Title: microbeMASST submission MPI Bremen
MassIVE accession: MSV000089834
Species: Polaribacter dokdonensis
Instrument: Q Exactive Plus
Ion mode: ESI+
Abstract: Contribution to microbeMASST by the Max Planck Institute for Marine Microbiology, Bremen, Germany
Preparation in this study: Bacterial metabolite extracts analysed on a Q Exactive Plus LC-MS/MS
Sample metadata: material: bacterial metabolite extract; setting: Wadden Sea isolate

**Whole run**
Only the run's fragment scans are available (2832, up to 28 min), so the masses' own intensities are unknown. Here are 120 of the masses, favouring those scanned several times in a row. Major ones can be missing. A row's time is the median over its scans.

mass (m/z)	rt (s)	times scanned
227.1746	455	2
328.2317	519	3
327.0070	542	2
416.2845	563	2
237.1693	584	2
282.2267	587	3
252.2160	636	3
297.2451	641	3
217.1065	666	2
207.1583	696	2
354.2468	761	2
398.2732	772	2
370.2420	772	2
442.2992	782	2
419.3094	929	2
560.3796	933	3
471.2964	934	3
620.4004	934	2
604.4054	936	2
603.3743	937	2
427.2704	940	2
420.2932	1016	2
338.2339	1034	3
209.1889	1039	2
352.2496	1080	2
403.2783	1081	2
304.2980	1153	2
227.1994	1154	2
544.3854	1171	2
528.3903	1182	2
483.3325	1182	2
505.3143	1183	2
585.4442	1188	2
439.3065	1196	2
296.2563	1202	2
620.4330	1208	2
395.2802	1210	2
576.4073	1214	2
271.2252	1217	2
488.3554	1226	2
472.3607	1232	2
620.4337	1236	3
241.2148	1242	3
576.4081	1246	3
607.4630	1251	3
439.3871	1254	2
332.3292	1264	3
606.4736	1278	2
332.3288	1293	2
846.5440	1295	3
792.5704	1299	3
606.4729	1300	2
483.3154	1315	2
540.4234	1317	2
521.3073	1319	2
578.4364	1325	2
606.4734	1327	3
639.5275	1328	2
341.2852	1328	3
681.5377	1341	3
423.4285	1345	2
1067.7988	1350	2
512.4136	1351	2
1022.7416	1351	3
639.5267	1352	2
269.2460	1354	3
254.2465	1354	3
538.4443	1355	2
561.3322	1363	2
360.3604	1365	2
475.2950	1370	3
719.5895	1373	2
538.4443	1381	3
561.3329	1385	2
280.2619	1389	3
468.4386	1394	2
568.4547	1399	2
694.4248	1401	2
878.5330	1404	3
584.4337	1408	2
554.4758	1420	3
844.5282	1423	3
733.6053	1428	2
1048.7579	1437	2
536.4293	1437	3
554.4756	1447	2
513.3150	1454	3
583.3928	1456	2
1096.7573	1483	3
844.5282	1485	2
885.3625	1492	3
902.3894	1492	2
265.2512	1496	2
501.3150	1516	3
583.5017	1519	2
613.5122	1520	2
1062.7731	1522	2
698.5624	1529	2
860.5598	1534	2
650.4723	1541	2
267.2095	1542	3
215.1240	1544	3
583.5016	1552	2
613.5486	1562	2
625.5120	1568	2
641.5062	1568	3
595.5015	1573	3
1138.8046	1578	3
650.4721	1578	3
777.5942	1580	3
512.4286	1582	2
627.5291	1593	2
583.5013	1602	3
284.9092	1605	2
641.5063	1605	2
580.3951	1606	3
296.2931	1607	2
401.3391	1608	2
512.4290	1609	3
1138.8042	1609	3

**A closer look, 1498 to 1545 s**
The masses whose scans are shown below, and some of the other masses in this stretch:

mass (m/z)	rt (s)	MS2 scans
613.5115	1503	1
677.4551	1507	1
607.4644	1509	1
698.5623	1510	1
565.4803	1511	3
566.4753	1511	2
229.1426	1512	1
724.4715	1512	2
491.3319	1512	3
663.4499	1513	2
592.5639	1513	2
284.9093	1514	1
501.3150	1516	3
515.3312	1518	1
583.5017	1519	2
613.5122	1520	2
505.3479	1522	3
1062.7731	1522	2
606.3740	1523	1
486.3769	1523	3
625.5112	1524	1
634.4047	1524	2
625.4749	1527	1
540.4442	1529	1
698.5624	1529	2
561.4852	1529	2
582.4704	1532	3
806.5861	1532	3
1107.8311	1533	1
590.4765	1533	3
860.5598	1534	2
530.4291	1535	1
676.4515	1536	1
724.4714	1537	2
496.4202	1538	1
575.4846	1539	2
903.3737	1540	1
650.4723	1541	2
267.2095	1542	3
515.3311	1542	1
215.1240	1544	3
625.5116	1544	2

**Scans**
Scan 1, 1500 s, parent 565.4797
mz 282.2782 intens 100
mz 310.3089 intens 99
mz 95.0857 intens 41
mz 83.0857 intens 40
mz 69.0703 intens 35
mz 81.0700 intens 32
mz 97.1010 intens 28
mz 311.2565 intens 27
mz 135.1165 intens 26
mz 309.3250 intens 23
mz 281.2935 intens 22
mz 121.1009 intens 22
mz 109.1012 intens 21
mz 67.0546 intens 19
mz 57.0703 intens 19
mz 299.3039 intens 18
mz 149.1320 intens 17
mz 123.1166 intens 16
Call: Ion formula C35H65O5+; adduct and structure open. Confidence 0.92. Likely class: Glycerolipids.
Fragment ions:
- 57.0703 = C4H9+
- 67.0546 = C5H7+
- 69.0703 = C5H9+
- 81.0700 = C6H9+
- 83.0857 = C6H11+
- 95.0857 = C7H11+
- 97.1010 = C7H13+
- 109.1012 = C8H13+
- 121.1009 = C9H13+
- 123.1166 = C9H15+
- 135.1165 = C10H15+
- 149.1320 = C11H17+
- 311.2565 = C19H35O3+

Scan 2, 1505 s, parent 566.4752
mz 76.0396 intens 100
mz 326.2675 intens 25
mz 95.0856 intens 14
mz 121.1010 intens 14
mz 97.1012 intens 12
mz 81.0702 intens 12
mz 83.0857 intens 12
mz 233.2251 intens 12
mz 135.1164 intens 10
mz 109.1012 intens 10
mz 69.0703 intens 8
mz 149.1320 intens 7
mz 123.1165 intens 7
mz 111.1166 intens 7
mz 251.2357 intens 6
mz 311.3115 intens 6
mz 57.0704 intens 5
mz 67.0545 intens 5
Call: C34H64NO5+; most likely C34H63NO5 as [M+H]+. No structure assigned. Confidence 0.99. Likely class: Carboxylic acids and derivatives.
Fragment ions:
- 57.0704 = C4H9+
- 67.0545 = C5H7+
- 69.0703 = C5H9+
- 76.0396 = C2H6NO2+
- 81.0702 = C6H9+
- 83.0857 = C6H11+
- 95.0856 = C7H11+
- 97.1012 = C7H13+
- 109.1012 = C8H13+
- 111.1166 = C8H15+
- 121.1010 = C9H13+
- 123.1165 = C9H15+
- 135.1164 = C10H15+
- 149.1320 = C11H17+
- 251.2357 = C17H31O+
- 326.2675 = C19H36NO3+
Structure candidates for C34H63NO5 [M+H]+, most likely first:
- CC(C)CCCCCCCC=CCCC(=O)OC(CCCCCCCCCCCC(C)C)CC(=O)NCC(=O)O: 21%
- CCCCCC=CCCCCCCCC(=O)OC(CCCCCCCC)CCCCCCCC(=O)NCC(=O)O: 7%
- 2-[8-[(Z)-hexadec-9-enoyl]oxyhexadecanoylamino]acetic acid, CCCCCCC=CCCCCCCCC(=O)OC(CCCCCCCC)CCCCCCC(=O)NCC(=O)O: 3%
- none of these: 69%

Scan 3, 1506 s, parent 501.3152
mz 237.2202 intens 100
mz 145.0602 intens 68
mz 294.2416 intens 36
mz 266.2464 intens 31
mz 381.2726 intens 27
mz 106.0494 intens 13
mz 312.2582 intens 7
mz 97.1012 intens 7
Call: C25H45N2O8+; most likely C25H44N2O8 as [M+H]+. No structure assigned. Confidence 0.77.
Fragment ions:
- 97.1012 = C7H13+
- 106.0494 = C3H8NO3+
- 145.0602 = C5H9N2O3+
- 237.2202 = C16H29O+
- 294.2416 = C18H32NO2+

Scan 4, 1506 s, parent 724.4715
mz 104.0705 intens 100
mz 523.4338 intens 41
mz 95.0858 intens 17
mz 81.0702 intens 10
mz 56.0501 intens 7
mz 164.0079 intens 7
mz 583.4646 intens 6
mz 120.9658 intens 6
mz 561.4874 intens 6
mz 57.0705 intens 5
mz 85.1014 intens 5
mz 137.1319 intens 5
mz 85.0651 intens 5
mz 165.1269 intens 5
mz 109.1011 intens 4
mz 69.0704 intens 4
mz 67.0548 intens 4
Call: Formula candidates: C41H67NNaO8+ 0.11. By mass alone: 104.0705 C4H10NO2+, 95.0858 C7H11+, 81.0702 C6H9+, 56.0501 C3H6N+.

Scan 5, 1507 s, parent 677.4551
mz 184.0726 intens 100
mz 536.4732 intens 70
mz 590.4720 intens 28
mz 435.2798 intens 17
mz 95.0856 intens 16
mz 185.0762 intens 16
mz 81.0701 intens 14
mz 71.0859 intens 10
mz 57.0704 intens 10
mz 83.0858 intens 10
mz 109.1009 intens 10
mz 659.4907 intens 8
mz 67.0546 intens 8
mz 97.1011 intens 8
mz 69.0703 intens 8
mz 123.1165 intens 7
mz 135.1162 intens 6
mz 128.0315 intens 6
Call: By mass alone: 135.1162 C10H15+, 123.1165 C9H15+, 109.1009 C8H13+, 97.1011 C7H13+, 95.0856 C7H11+, 83.0858 C6H11+, 81.0701 C6H9+, 71.0859 C5H11+, 69.0703 C5H9+, 67.0546 C5H7+, 57.0704 C4H9+.

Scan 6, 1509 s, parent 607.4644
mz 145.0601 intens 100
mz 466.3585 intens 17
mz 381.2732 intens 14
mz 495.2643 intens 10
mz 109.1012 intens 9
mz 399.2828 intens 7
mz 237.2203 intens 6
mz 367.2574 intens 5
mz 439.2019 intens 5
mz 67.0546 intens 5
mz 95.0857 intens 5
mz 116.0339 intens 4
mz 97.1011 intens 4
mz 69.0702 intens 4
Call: Tentative composition C35H63N2O6+. Another ion of the same compound would help confirm this. Confidence 0.80.
Fragment ions:
- 67.0546 = C5H7+
- 69.0702 = C5H9+
- 95.0857 = C7H11+
- 97.1011 = C7H13+
- 109.1012 = C8H13+
- 116.0339 = C4H6NO3+
- 145.0601 = C5H9N2O3+
- 237.2203 = C16H29O+
- 367.2574 = C20H35N2O4+
- 381.2732 = C21H37N2O4+

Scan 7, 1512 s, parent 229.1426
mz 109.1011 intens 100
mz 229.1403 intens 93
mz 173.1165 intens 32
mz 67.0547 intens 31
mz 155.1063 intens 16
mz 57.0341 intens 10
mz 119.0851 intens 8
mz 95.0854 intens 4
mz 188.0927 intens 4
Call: Formula candidates: C12H21O4+ 0.81. The first would be C12H20O4 as [M+H]+. If C12H21O4+: assigned product ions: 173.1165 C9H17O3+, 155.1063 C9H15O2+, 119.0851 C9H11+, 109.1011 C8H13+, 95.0854 C7H11+, 67.0547 C5H7+, 57.0341 C3H5O+.

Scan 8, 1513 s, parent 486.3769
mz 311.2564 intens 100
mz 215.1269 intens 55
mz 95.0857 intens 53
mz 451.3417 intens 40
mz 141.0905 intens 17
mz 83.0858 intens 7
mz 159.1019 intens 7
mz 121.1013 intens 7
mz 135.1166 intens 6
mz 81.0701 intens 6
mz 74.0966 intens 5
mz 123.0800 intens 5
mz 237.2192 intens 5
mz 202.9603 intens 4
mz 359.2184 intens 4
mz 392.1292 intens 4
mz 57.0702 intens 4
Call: Ion formula C27H52NO6+; adduct and structure open. Confidence 0.97. Likely class: Glycerolipids.
Fragment ions:
- 57.0702 = C4H9+
- 81.0701 = C6H9+
- 83.0858 = C6H11+
- 95.0857 = C7H11+
- 121.1013 = C9H13+
- 123.0800 = C8H11O+
- 135.1166 = C10H15+
- 141.0905 = C8H13O2+
- 159.1019 = C8H15O3+
- 215.1269 = C11H19O4+
- 451.3417 = C27H47O5+

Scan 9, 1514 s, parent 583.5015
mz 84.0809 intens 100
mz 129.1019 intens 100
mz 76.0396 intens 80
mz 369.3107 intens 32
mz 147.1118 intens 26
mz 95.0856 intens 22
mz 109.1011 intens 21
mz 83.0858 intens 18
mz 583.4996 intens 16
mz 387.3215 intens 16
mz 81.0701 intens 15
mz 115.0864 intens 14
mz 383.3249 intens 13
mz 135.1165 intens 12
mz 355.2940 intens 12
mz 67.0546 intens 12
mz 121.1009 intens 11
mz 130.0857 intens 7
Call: [M+H]+ of C34H66N2O5; a weak lead is 5-amino-2-(9-decanoyloxynonadecanoylamino)pentanoic acid, CCCCCCCCCCC(CCCCCCCC(=O)NC(CCCN)C(=O)O)OC(=O)CCCCCCCCC or something close to it. Confidence 0.52. Likely class: Carboxylic acids and derivatives.
Fragment ions:
- 67.0546 = C5H7+
- 76.0396 = C2H6NO2+
- 81.0701 = C6H9+
- 83.0858 = C6H11+
- 84.0809 = C5H10N+
- 95.0856 = C7H11+
- 109.1011 = C8H13+
- 115.0864 = C5H11N2O+
- 121.1009 = C9H13+
- 129.1019 = C6H13N2O+
- 130.0857 = C6H12NO2+
- 135.1165 = C10H15+
- 147.1118 = C6H15N2O2+
- 355.2940 = C20H39N2O3+
- 369.3107 = C21H41N2O3+
- 383.3249 = C22H43N2O3+
- 387.3215 = C21H43N2O4+
- 583.4996 = precursor

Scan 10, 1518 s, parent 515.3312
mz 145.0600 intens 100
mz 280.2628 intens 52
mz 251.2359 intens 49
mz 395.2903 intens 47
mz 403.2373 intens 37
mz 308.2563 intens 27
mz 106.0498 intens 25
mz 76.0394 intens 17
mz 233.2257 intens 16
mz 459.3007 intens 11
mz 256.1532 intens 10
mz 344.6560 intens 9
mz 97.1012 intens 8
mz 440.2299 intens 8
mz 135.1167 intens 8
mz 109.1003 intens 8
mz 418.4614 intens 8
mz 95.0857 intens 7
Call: C26H47N2O8+; most likely C26H46N2O8 as [M+H]+. No structure assigned. Confidence 0.78.
Fragment ions:
- 76.0394 = C2H6NO2+
- 95.0857 = C7H11+
- 97.1012 = C7H13+
- 106.0498 = C3H8NO3+
- 109.1003 = C8H13+
- 135.1167 = C10H15+
- 145.0600 = C5H9N2O3+
- 233.2257 = C17H29+
- 251.2359 = C17H31O+
- 256.1532 = C13H22NO4+
- 280.2628 = C18H34NO+
- 395.2903 = C22H39N2O4+

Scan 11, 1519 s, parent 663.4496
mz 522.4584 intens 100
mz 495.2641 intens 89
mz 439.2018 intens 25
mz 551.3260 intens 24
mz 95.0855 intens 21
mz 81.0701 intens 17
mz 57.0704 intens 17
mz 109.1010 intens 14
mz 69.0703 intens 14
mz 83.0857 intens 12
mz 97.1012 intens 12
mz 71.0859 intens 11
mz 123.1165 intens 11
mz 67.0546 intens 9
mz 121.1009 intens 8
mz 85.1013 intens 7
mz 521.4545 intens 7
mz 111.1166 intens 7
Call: Ion formula C42H64O4P+; adduct and structure open. Confidence 0.98.
Fragment ions:
- 57.0704 = C4H9+
- 67.0546 = C5H7+
- 69.0703 = C5H9+
- 71.0859 = C5H11+
- 81.0701 = C6H9+
- 83.0857 = C6H11+
- 85.1013 = C6H13+
- 95.0855 = C7H11+
- 97.1012 = C7H13+
- 109.1010 = C8H13+
- 111.1166 = C8H15+
- 121.1009 = C9H13+
- 123.1165 = C9H15+
- 439.2018 = C26H32O4P+
- 495.2641 = C30H40O4P+
- 551.3260 = C34H48O4P+

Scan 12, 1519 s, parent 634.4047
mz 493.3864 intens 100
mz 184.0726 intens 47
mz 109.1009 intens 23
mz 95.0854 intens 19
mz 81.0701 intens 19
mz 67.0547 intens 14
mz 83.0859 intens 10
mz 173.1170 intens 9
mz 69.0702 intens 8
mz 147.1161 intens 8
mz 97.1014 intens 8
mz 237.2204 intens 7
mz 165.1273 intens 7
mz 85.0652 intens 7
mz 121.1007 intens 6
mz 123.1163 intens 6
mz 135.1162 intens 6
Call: Ion formula C32H61NO9P+; adduct and structure open. Confidence 0.96. Likely class: Glycerophospholipids.
Fragment ions:
- 67.0547 = C5H7+
- 69.0702 = C5H9+
- 81.0701 = C6H9+
- 83.0859 = C6H11+
- 85.0652 = C5H9O+
- 95.0854 = C7H11+
- 97.1014 = C7H13+
- 109.1009 = C8H13+
- 121.1007 = C9H13+
- 123.1163 = C9H15+
- 135.1162 = C10H15+
- 147.1161 = C11H15+
- 165.1273 = C11H17O+
- 173.1170 = C9H17O3+
- 184.0726 = C5H15NO4P+
- 237.2204 = C16H29O+
- 493.3864 = C30H53O5+

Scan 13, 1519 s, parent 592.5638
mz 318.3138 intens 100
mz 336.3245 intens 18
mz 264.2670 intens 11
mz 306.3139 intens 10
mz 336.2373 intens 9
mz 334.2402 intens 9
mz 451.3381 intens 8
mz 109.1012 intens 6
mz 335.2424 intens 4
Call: Ion formula C38H74NO3+; adduct and structure open.

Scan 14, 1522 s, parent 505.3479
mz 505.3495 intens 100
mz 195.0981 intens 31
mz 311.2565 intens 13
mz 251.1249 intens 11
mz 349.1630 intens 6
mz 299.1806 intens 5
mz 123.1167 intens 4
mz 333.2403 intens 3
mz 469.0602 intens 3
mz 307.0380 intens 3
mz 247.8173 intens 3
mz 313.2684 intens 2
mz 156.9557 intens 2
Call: C28H50NaO6+; most likely C28H50O6 as [M+Na]+. No structure assigned. Confidence 0.79. Likely class: Glycerolipids.
Fragment ions:
- 123.1167 = C9H15+
- 195.0981 = C9H16NaO3+
- 251.1249 = C12H20NaO4+
- 311.2565 = C17H36NaO3+
- 333.2403 = C19H34NaO3+
- 349.1630 = C17H26NaO6+
- 505.3495 = precursor

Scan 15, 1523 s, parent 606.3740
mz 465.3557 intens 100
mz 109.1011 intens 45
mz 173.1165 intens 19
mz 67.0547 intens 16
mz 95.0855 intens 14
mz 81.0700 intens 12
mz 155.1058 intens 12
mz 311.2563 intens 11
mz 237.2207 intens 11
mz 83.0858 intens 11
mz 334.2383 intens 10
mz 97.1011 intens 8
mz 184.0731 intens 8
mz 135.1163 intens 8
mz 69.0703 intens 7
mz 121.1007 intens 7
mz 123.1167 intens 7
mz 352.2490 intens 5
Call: Ion formula C30H57NO9P+; adduct and structure open. Confidence 0.97. Likely class: Glycerophospholipids.
Fragment ions:
- 67.0547 = C5H7+
- 69.0703 = C5H9+
- 81.0700 = C6H9+
- 83.0858 = C6H11+
- 95.0855 = C7H11+
- 97.1011 = C7H13+
- 109.1011 = C8H13+
- 121.1007 = C9H13+
- 123.1167 = C9H15+
- 135.1163 = C10H15+
- 155.1058 = C9H15O2+
- 173.1165 = C9H17O3+
- 184.0731 = C5H15NO4P+
- 237.2207 = C16H29O+
- 334.2383 = C20H32NO3+
- 352.2490 = C20H34NO4+
- 465.3557 = C28H49O5+

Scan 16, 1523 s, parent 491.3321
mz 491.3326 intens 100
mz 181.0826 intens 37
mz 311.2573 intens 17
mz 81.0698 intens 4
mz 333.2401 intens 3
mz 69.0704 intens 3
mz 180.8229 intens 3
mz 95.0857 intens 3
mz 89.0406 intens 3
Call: Tentative composition C27H48NaO6+.
Fragment ions:
- 69.0704 = C5H9+
- 81.0698 = C6H9+
- 95.0857 = C7H11+
- 181.0826 = C8H14NaO3+
- 311.2573 = C19H35O3+
- 333.2401 = C19H34NaO3+
- 491.3326 = precursor

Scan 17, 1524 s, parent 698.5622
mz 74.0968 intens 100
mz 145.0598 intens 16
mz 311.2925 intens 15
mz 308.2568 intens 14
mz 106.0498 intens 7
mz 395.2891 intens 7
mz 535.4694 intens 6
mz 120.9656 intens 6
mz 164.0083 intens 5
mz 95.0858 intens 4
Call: C39H76N3O7+; most likely C39H72N2O7 as [M+NH4]+. No structure assigned. This scan alone may not settle the call. Confidence 0.71.
Fragment ions:
- 74.0968 = C4H12N+
- 95.0858 = C7H11+
- 106.0498 = C3H8NO3+
- 145.0598 = C5H9N2O3+
- 308.2568 = C19H34NO2+
- 395.2891 = C22H39N2O4+

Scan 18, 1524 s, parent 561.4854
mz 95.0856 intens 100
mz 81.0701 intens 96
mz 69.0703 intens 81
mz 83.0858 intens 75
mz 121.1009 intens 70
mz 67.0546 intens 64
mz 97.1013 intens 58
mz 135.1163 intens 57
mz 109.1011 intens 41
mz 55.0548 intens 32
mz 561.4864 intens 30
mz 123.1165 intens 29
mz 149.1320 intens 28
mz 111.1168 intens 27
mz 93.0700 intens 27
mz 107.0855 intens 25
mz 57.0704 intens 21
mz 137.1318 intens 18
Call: Ion formula C36H65O4+; adduct and structure open. Confidence 1.00. Likely class: Glycerolipids.
Fragment ions:
- 55.0548 = C4H7+
- 57.0704 = C4H9+
- 67.0546 = C5H7+
- 69.0703 = C5H9+
- 81.0701 = C6H9+
- 83.0858 = C6H11+
- 93.0700 = C7H9+
- 95.0856 = C7H11+
- 97.1013 = C7H13+
- 107.0855 = C8H11+
- 109.1011 = C8H13+
- 111.1168 = C8H15+
- 121.1009 = C9H13+
- 123.1165 = C9H15+
- 135.1163 = C10H15+
- 137.1318 = C10H17+
- 149.1320 = C11H17+
- 561.4864 = precursor

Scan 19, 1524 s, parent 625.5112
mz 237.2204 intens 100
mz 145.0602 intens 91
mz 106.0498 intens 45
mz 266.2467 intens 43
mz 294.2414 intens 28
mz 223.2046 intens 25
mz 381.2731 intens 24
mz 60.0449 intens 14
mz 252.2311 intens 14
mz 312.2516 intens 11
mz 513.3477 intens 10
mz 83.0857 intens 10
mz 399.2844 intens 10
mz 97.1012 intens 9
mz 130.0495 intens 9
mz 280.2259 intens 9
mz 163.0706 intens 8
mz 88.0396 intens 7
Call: C36H69N2O6+; most likely C36H68N2O6 as [M+H]+. No structure assigned. Confidence 0.93. Likely class: Carboxylic acids and derivatives.
Fragment ions:
- 60.0449 = C2H6NO+
- 83.0857 = C6H11+
- 88.0396 = C3H6NO2+
- 97.1012 = C7H13+
- 106.0498 = C3H8NO3+
- 130.0495 = C5H8NO3+
- 145.0602 = C5H9N2O3+
- 163.0706 = C5H11N2O4+
- 223.2046 = C15H27O+
- 237.2204 = C16H29O+
- 252.2311 = C16H30NO+
- 266.2467 = C17H32NO+
- 280.2259 = C17H30NO2+
- 294.2414 = C18H32NO2+
- 381.2731 = C21H37N2O4+
- 399.2844 = C21H39N2O5+

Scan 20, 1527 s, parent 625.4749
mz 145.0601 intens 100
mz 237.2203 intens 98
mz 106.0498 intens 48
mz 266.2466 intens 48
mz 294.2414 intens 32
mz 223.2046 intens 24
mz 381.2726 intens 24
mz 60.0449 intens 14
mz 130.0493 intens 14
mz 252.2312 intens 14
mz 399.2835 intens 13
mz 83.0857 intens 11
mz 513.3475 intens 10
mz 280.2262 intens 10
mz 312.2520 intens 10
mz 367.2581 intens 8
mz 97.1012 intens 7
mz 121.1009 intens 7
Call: C35H65N2O7+; most likely C35H64N2O7 as [M+H]+. No structure assigned. Confidence 0.98. Likely class: Carboxylic acids and derivatives.
Fragment ions:
- 60.0449 = C2H6NO+
- 83.0857 = C6H11+
- 97.1012 = C7H13+
- 106.0498 = C3H8NO3+
- 121.1009 = C9H13+
- 130.0493 = C5H8NO3+
- 145.0601 = C5H9N2O3+
- 223.2046 = C15H27O+
- 237.2203 = C16H29O+
- 252.2312 = C16H30NO+
- 266.2466 = C17H32NO+
- 280.2262 = C17H30NO2+
- 294.2414 = C18H32NO2+
- 312.2520 = C18H34NO3+
- 367.2581 = C20H35N2O4+
- 399.2835 = C21H39N2O5+
Structure candidates for C35H64N2O7 [M+H]+, most likely first:
- CC(C)CCCCCCCC=CCCC(=O)OC(CCCCCCCCCC(C)C)CC(=O)NCC(=O)NC(CO)C(=O)O (in silico): 6%
- CCCCCC=CCCCCCCCC(=O)OC(CCCCCCC)CCCCCCC(=O)NCC(=O)NC(CO)C(=O)O: 5%
- none of these: 89%

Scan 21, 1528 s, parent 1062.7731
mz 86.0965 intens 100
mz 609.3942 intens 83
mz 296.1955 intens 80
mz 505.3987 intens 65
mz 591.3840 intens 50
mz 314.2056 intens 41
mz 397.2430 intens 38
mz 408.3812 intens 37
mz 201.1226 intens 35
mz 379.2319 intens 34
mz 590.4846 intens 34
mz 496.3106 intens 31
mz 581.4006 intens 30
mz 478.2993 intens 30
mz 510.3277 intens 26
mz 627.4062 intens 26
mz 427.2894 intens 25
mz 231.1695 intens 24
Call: By mass alone: 86.0965 C5H12N+.

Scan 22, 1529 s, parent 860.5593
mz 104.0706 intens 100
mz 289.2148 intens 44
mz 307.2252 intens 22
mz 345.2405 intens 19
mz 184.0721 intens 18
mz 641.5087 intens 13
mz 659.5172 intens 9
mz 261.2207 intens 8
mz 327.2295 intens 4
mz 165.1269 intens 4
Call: Tentative composition C43H84NNaO12P+. Another ion of the same compound would help confirm this. Confidence 0.57.
Fragment ions:
- 104.0706 = C4H10NO2+
- 165.1269 = C11H17O+
- 261.2207 = C18H29O+
- 289.2148 = C19H29O2+
- 307.2252 = C17H32NaO3+
- 345.2405 = C20H34NaO3+
- 659.5172 = C41H72O4P+

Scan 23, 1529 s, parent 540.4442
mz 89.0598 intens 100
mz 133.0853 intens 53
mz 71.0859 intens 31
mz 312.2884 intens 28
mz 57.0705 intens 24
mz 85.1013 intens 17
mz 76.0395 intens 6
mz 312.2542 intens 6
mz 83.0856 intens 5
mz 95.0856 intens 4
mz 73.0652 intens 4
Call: C28H62NO8+; most likely C28H58O8 as [M+NH4]+. No structure assigned. Confidence 0.95. Likely class: Organooxygen compounds.
Fragment ions:
- 57.0705 = C4H9+
- 71.0859 = C5H11+
- 73.0652 = C4H9O+
- 83.0856 = C6H11+
- 85.1013 = C6H13+
- 95.0856 = C7H11+
Structure candidates for C28H58O8 [M+NH4]+, most likely first:
- CCCCCCCCCCCCCCOCCOCCOCCOCCOCCOCCOCCO: 57%
- none of these: 43%

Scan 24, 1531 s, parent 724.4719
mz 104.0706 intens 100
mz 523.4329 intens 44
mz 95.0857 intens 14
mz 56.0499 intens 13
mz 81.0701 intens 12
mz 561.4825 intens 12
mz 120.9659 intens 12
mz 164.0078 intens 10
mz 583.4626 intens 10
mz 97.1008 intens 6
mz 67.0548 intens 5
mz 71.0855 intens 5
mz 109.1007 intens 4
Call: By mass alone: 104.0706 C4H10NO2+, 97.1008 C7H13+, 95.0857 C7H11+, 81.0701 C6H9+, 67.0548 C5H7+, 56.0499 C3H6N+.

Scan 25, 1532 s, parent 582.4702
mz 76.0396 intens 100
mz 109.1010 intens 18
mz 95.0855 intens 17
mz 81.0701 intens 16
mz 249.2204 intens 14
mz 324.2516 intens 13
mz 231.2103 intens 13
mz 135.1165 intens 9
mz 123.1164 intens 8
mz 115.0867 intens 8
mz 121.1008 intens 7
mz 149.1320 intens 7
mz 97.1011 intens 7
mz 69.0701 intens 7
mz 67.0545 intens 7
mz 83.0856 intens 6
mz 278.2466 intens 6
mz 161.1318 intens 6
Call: Tentative composition C34H64NO6+. Confidence 0.76. Likely class: Carboxylic acids and derivatives.
Fragment ions:
- 67.0545 = C5H7+
- 69.0701 = C5H9+
- 76.0396 = C2H6NO2+
- 81.0701 = C6H9+
- 83.0856 = C6H11+
- 95.0855 = C7H11+
- 97.1011 = C7H13+
- 109.1010 = C8H13+
- 121.1008 = C9H13+
- 123.1164 = C9H15+
- 135.1165 = C10H15+
- 149.1320 = C11H17+
- 161.1318 = C12H17+
- 231.2103 = C17H27+
- 249.2204 = C17H29O+
- 278.2466 = C18H32NO+

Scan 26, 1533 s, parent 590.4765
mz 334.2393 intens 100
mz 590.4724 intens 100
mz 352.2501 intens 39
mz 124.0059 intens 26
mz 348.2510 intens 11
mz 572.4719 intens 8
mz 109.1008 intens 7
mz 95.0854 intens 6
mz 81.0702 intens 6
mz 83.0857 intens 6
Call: By mass alone: 109.1008 C8H13+, 95.0854 C7H11+, 83.0857 C6H11+, 81.0702 C6H9+.

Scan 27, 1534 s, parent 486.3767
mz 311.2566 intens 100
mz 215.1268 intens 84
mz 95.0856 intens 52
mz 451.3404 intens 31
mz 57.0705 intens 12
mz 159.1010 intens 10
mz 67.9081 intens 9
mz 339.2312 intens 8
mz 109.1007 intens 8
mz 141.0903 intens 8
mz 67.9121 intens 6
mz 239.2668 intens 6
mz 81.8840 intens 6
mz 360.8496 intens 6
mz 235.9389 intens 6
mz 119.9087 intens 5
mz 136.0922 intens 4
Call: C27H52NO6+; most likely C27H48O6 as [M+NH4]+. No structure assigned. Confidence 0.94. Likely class: Glycerolipids.
Fragment ions:
- 57.0705 = C4H9+
- 95.0856 = C7H11+
- 109.1007 = C8H13+
- 141.0903 = C8H13O2+
- 159.1010 = C8H15O3+
- 215.1268 = C11H19O4+
- 311.2566 = C19H35O3+
- 451.3404 = C27H47O5+

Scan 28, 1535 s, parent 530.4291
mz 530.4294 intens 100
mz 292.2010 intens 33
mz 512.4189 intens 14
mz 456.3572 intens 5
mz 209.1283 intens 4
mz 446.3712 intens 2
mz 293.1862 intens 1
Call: Tentative composition C32H56N3O3+. Confidence 0.84.
Fragment ions:
- 209.1283 = C11H17N2O2+
- 292.2010 = C16H26N3O2+
- 293.1862 = C16H25N2O3+
- 456.3572 = C28H46N3O2+
- 512.4189 = C32H54N3O2+
- 530.4294 = precursor

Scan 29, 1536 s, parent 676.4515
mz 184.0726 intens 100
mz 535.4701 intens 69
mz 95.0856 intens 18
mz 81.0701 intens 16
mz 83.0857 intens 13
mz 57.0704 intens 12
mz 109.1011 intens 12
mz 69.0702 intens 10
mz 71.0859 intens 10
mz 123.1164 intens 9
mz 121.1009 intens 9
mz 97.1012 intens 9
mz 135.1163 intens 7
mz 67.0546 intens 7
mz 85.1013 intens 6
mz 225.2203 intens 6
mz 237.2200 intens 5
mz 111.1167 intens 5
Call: By mass alone: 135.1163 C10H15+, 123.1164 C9H15+, 121.1009 C9H13+, 111.1167 C8H15+, 109.1011 C8H13+, 97.1012 C7H13+, 95.0856 C7H11+, 85.1013 C6H13+, 83.0857 C6H11+, 81.0701 C6H9+, 71.0859 C5H11+, 69.0702 C5H9+, 67.0546 C5H7+, 57.0704 C4H9+.

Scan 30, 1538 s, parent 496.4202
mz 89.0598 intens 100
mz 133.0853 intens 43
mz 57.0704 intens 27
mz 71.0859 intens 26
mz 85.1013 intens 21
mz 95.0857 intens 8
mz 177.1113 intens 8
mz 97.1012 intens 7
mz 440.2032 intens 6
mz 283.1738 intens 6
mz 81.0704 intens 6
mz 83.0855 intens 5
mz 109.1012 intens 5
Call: [M+NH4]+ of C26H54O7; a weak lead is 3,6,9,12,15,18-Hexaoxadotriacontan-1-ol, CCCCCCCCCCCCCCOCCOCCOCCOCCOCCOCCO or something close to it. Confidence 0.52. Likely class: Organooxygen compounds.
Fragment ions:
- 57.0704 = C4H9+
- 71.0859 = C5H11+
- 81.0704 = C6H9+
- 83.0855 = C6H11+
- 85.1013 = C6H13+
- 95.0857 = C7H11+
- 97.1012 = C7H13+
- 109.1012 = C8H13+
- 283.1738 = C12H27O7+
Structure candidates for C26H54O7 [M+NH4]+, most likely first:
- 3,6,9,12,15,18-Hexaoxadotriacontan-1-ol, CCCCCCCCCCCCCCOCCOCCOCCOCCOCCOCCO: 49%
- none of these: 51%

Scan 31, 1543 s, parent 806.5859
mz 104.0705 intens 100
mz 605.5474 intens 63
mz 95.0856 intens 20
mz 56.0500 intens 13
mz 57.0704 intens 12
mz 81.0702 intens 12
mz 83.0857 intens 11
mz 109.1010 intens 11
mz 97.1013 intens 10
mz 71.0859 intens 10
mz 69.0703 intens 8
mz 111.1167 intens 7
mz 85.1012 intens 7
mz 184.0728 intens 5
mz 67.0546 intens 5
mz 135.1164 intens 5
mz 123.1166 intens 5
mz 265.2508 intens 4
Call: A weak lead: PS 37:0, C43H84NO10P, [M+H]+. Confidence 0.54.
Fragment ions:
- 56.0500 = C3H6N+
- 57.0704 = C4H9+
- 67.0546 = C5H7+
- 69.0703 = C5H9+
- 71.0859 = C5H11+
- 81.0702 = C6H9+
- 83.0857 = C6H11+
- 85.1012 = C6H13+
- 95.0856 = C7H11+
- 97.1013 = C7H13+
- 104.0705 = C4H10NO2+
- 109.1010 = C8H13+
- 111.1167 = C8H15+
- 123.1166 = C9H15+
- 135.1164 = C10H15+
- 184.0728 = C5H15NO4P+
- 605.5474 = C39H73O4+

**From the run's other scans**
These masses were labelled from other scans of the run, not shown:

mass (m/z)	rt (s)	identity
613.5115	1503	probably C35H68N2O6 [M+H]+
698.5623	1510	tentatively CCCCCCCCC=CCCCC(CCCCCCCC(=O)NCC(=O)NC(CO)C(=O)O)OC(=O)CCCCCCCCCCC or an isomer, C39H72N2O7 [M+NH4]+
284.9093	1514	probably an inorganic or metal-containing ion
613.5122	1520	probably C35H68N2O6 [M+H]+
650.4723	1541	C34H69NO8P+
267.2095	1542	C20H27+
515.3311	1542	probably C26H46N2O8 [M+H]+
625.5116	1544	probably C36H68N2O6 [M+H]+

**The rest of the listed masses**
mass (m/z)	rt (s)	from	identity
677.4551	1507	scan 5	not assigned
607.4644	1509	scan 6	tentatively C35H63N2O6+
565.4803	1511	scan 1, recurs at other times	C35H65O5+ (perhaps background, or a peak's tail)
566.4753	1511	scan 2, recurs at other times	probably C34H63NO5 [M+H]+ (perhaps background, or a peak's tail)
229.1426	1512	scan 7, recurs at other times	not assigned (perhaps background, or a peak's tail)
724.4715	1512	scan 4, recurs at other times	not assigned (perhaps background, or a peak's tail)
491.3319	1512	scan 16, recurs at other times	tentatively C27H48NaO6+ (perhaps background, or a peak's tail)
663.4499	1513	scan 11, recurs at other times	C42H64O4P+ (perhaps background, or a peak's tail)
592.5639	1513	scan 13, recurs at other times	probably C38H74NO3+ (perhaps background, or a peak's tail)
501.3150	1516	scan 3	probably C25H44N2O8 [M+H]+
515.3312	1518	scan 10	probably C26H46N2O8 [M+H]+
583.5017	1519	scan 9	tentatively 5-amino-2-(9-decanoyloxynonadecanoylamino)pentanoic acid or an isomer, C34H66N2O5 [M+H]+
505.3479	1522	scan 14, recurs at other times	probably C28H50O6 [M+Na]+ (perhaps background, or a peak's tail)
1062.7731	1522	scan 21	not assigned
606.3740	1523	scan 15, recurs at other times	C30H57NO9P+ (perhaps background, or a peak's tail)
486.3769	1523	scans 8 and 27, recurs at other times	probably C27H48O6 [M+NH4]+ (perhaps background, or a peak's tail)
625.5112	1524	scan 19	probably C36H68N2O6 [M+H]+
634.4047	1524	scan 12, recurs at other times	C32H61NO9P+ (perhaps background, or a peak's tail)
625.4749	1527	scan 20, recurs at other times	probably C35H64N2O7 [M+H]+ (perhaps background, or a peak's tail)
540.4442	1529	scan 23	probably C28H58O8 [M+NH4]+
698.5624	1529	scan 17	probably C39H72N2O7 [M+NH4]+
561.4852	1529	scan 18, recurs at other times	C36H65O4+ (perhaps background, or a peak's tail)
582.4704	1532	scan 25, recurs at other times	tentatively C34H64NO6+ (perhaps background, or a peak's tail)
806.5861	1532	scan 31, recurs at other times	tentatively PS 37:0, C43H84NO10P [M+H]+ (perhaps background, or a peak's tail)
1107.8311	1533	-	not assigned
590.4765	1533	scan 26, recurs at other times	not assigned (perhaps background, or a peak's tail)
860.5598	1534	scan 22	tentatively C43H84NNaO12P+
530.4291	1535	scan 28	tentatively C32H56N3O3+
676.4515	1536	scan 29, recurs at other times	not assigned (perhaps background, or a peak's tail)
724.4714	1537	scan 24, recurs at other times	not assigned (perhaps background, or a peak's tail)
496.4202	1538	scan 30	tentatively 3,6,9,12,15,18-Hexaoxadotriacontan-1-ol or an isomer, C26H54O7 [M+NH4]+, usually a lab contaminant
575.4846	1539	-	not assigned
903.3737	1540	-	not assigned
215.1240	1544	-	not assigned